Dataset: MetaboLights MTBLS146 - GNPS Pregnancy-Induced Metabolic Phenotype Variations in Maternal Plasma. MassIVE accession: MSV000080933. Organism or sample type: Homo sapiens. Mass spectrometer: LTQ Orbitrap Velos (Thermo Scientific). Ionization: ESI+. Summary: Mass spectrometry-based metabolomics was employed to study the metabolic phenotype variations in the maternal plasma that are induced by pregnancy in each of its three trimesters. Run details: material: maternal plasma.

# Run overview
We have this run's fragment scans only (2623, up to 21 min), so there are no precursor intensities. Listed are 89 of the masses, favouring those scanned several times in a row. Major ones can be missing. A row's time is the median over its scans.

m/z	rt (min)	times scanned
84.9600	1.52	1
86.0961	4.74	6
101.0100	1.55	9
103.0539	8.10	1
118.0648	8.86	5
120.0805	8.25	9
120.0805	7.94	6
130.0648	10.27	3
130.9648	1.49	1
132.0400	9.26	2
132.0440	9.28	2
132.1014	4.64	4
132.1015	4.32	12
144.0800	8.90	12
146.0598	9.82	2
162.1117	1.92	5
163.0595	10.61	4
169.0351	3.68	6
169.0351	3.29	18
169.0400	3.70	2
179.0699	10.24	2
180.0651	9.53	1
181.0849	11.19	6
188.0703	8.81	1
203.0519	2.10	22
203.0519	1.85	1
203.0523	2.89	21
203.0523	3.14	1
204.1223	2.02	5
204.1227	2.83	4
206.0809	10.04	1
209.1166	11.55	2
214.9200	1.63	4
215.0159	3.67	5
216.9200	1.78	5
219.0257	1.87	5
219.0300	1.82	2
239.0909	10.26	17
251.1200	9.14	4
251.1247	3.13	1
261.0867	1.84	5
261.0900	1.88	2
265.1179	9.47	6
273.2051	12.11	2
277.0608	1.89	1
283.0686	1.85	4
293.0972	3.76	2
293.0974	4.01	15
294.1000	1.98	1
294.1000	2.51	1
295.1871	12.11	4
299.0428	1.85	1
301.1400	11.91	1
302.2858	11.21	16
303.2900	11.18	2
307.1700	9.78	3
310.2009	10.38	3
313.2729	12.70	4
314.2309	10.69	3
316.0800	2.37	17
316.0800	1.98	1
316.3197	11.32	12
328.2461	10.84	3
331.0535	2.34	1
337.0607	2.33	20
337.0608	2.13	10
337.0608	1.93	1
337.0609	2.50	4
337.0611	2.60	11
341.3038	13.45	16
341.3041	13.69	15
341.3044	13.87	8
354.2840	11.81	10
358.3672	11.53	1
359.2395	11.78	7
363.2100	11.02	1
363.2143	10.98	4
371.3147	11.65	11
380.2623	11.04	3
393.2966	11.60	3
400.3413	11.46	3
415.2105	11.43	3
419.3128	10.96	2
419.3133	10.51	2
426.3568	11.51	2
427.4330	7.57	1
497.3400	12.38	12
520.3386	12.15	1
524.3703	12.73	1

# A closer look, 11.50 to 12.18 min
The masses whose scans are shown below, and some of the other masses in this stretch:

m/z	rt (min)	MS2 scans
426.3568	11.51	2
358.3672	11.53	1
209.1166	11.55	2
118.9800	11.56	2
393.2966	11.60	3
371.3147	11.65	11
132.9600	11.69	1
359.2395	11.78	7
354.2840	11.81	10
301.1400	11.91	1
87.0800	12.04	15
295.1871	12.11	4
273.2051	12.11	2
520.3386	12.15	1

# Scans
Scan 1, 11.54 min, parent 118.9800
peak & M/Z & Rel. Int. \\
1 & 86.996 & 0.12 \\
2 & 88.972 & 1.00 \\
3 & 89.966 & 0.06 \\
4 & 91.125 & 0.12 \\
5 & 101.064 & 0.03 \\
Reads as inorganic or metal-containing ion. This scan alone may not settle the call. Confidence 0.78.

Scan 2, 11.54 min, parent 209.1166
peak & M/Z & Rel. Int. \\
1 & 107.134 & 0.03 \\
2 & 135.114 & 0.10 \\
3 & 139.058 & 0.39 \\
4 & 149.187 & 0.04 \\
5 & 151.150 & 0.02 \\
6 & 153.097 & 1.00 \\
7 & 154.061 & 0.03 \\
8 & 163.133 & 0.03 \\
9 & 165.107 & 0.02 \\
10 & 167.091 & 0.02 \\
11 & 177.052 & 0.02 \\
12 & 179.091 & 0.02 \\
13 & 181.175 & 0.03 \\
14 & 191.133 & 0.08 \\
The ion is C12H17O3+. This scan alone may not settle the call. Much of the strong signal is not assigned to this ion.

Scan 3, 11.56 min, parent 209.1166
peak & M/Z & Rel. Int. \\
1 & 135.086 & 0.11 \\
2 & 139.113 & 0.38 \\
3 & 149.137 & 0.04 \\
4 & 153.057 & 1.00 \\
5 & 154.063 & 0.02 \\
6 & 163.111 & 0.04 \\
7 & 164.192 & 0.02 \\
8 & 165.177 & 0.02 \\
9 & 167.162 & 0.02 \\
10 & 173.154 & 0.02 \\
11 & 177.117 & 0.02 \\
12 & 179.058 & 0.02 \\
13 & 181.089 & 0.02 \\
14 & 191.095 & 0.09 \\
The ion is C12H17O3+. This scan alone may not settle the call. Much of the strong signal is not assigned to this ion.

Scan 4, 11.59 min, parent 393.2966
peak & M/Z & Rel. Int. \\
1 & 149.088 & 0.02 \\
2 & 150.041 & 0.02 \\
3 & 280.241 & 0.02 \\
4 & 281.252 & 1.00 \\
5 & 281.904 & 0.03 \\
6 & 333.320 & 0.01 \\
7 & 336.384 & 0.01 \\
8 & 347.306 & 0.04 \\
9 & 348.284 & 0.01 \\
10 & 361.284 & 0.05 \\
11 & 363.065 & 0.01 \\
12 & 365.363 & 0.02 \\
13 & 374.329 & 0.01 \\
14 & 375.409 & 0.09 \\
Ion formula probably C22H42NaO4+. This ion alone may not settle the call. Much of the strong signal is not assigned to this ion.

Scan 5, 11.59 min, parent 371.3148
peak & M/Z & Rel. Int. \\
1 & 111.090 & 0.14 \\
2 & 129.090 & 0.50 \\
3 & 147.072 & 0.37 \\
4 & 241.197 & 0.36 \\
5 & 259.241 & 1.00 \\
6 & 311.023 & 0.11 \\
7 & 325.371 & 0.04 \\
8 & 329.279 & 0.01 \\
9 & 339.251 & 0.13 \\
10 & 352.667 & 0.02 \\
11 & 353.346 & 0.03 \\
Ion formula probably C22H43O4+. This scan alone may not settle the call. Confidence 0.76.
Peak formulas, by exact mass:
129.090 = C7H13O2+
259.241 = C19H31+

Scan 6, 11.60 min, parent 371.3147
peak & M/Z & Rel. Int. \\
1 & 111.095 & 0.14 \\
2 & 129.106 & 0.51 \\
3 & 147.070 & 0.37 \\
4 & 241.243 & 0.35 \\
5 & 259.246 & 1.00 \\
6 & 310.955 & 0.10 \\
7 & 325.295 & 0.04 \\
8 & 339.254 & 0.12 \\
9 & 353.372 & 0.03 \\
Ion formula probably C22H43O4+. This scan alone may not settle the call. Much of the strong signal is not assigned to this ion.

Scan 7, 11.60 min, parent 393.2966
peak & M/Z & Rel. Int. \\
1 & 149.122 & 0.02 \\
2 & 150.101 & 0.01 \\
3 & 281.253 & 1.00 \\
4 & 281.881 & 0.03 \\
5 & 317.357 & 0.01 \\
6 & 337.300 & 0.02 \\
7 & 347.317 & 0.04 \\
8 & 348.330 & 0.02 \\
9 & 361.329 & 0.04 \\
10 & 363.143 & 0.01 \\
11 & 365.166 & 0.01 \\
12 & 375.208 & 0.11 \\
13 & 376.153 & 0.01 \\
Ion formula probably C22H42NaO4+. This ion alone may not settle the call. Much of the strong signal is not assigned to this ion.

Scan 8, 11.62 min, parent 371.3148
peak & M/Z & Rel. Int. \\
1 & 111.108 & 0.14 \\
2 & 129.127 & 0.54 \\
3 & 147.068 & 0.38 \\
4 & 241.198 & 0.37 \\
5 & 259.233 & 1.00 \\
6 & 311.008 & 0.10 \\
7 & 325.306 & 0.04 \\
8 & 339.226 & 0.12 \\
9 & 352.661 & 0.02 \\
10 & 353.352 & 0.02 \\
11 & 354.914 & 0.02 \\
Ion formula probably C22H43O4+. This scan alone may not settle the call. Much of the strong signal is not assigned to this ion.

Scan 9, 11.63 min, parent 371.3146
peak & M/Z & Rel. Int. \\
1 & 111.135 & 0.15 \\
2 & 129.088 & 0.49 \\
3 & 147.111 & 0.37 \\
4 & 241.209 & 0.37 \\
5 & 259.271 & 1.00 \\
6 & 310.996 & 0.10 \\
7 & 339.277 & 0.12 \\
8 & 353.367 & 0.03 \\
Ion formula probably C22H43O4+. This scan alone may not settle the call. Much of the strong signal is not assigned to this ion.

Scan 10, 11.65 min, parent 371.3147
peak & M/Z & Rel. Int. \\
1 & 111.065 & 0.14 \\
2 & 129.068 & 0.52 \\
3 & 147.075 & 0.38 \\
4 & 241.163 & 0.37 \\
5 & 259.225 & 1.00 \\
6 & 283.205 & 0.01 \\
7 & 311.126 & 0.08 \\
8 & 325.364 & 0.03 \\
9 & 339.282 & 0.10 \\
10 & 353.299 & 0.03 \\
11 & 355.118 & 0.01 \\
Ion formula probably C22H43O4+. This scan alone may not settle the call. Much of the strong signal is not assigned to this ion.

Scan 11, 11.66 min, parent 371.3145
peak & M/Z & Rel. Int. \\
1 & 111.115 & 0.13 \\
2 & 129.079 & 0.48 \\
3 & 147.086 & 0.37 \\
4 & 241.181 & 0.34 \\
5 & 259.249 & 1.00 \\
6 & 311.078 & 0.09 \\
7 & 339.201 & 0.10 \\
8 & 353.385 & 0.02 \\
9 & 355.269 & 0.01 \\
Ion formula probably C22H43O4+. This scan alone may not settle the call. Much of the strong signal is not assigned to this ion.

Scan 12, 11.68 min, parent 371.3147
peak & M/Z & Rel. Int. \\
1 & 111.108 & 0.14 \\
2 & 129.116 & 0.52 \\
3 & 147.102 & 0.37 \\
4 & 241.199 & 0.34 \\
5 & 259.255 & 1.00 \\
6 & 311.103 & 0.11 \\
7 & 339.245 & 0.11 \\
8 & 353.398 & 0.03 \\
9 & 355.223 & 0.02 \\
Ion formula probably C22H43O4+. This scan alone may not settle the call. Much of the strong signal is not assigned to this ion.

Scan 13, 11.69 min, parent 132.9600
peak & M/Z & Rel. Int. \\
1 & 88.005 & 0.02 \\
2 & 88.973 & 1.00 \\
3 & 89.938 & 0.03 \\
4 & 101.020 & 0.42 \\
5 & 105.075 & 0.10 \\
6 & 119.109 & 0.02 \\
Reads as inorganic or metal-containing ion. This scan alone may not settle the call. Confidence 0.78.

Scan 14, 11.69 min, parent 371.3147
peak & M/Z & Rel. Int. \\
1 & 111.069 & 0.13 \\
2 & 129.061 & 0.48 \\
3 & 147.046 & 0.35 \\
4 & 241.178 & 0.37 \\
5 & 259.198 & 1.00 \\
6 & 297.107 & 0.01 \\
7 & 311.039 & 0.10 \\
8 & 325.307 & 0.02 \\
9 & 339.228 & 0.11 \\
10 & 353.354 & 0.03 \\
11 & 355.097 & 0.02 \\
Ion formula probably C22H43O4+. This scan alone may not settle the call. Much of the strong signal is not assigned to this ion.

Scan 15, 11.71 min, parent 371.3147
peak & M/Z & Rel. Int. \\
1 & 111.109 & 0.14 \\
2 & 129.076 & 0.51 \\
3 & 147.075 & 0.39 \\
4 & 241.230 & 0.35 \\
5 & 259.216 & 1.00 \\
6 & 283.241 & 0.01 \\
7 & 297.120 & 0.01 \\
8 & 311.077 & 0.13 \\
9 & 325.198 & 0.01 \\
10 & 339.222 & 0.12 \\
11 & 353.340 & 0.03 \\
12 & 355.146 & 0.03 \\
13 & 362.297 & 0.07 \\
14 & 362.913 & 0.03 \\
Ion formula probably C22H43O4+. This scan alone may not settle the call. Much of the strong signal is not assigned to this ion.

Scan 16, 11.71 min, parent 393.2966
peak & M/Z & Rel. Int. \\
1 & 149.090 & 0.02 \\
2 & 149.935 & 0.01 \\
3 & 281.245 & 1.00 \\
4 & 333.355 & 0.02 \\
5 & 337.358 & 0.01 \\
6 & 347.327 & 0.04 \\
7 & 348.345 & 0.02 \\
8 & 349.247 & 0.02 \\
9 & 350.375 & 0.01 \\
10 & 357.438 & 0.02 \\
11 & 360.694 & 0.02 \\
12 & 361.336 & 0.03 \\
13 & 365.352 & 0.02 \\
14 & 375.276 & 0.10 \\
Ion formula probably C22H42NaO4+. This ion alone may not settle the call. Confidence 0.75.

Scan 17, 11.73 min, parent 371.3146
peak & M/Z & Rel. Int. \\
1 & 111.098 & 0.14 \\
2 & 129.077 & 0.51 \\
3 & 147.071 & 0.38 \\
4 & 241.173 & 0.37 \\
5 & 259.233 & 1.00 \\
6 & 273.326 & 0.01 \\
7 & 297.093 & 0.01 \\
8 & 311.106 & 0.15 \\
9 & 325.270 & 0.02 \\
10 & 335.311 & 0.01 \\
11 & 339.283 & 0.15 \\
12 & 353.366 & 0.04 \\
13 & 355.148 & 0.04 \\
Ion formula probably C22H43O4+. This scan alone may not settle the call. Much of the strong signal is not assigned to this ion.

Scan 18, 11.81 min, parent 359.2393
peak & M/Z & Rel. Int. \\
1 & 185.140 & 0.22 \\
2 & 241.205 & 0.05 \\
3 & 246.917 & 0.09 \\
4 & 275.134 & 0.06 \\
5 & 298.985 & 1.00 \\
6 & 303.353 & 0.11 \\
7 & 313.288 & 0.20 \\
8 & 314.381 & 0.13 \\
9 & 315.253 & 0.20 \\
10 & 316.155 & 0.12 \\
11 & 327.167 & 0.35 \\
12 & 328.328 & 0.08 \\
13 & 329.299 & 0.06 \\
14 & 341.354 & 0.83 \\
Reads as siloxane background ion. This scan alone may not settle the call. Confidence 0.93.

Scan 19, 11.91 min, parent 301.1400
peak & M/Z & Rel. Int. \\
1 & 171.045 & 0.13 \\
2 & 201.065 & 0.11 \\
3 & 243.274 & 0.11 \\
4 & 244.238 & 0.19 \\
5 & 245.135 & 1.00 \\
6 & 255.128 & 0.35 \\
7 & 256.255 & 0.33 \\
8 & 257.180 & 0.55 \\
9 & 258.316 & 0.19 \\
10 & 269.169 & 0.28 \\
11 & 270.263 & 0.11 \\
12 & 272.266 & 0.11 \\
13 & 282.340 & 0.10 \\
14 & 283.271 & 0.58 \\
The ion is C16H22NaO4+. This ion alone may not settle the call. Much of the strong signal is not assigned to this ion.

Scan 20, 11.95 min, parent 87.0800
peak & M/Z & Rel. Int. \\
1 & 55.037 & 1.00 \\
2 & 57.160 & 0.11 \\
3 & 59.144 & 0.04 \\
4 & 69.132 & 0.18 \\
Ion formula probably C5H11O+. This scan alone may not settle the call. Much of the strong signal is not assigned to this ion.

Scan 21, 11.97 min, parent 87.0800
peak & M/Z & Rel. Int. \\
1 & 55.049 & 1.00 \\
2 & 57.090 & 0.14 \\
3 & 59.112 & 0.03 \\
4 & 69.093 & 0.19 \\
The ion is C5H11O+. This scan alone may not settle the call. Much of the strong signal is not assigned to this ion.

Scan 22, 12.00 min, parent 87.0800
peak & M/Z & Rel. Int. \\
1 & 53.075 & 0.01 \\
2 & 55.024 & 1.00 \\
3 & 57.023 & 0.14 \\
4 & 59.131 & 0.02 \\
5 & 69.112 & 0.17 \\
Ion formula probably C5H11O+. This scan alone may not settle the call. Much of the strong signal is not assigned to this ion.

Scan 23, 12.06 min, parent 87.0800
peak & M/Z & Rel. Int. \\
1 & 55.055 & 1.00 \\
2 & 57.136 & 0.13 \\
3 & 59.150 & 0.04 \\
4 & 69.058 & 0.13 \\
Ion C5H11O+, likely [M+H]+ of C5H10O; structure open. Confidence 0.93. Class: Organooxygen compounds. This scan alone may not settle the call.
Ranked candidates for C5H10O [M+H]+:
Pentanal, CCCCC=O, p=0.06
2-Pentanone, CCCC(C)=O, p=0.05
Isovaleraldehyde, CC(C)CC=O, p=0.04
something else, p=0.85
Peak formulas, by exact mass:
55.055 = C4H7+ (loss of CH4O)

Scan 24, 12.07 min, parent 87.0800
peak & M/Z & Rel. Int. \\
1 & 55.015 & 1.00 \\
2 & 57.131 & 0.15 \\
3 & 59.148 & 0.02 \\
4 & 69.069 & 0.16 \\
Ion formula probably C5H11O+. This scan alone may not settle the call. Much of the strong signal is not assigned to this ion.

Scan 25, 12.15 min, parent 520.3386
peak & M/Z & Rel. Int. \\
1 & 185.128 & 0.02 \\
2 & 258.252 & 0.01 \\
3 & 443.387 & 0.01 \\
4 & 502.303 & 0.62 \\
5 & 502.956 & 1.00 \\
Ion formula probably C26H51NO7P+. This scan alone may not settle the call. Much of the strong signal is not assigned to this ion.

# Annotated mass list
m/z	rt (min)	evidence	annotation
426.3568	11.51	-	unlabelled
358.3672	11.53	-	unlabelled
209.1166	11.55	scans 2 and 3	probably C12H17O3+ (the spectrum may be mixed)
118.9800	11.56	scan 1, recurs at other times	probably an inorganic or metal-containing ion (perhaps background, or a peak's tail)
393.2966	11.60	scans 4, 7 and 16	tentatively C22H42NaO4+ (the spectrum may be mixed)
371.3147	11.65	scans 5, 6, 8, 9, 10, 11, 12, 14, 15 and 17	tentatively C22H43O4+
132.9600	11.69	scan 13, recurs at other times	probably an inorganic or metal-containing ion (perhaps background, or a peak's tail)
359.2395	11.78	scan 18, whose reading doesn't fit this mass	unlabelled
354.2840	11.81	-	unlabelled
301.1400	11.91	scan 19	probably C16H22NaO4+ (the spectrum may be mixed)
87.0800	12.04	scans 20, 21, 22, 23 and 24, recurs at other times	probably C5H10O [M+H]+ (perhaps background, or a peak's tail)
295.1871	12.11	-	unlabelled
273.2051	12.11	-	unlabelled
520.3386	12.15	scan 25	tentatively C26H51NO7P+ (the spectrum may be mixed)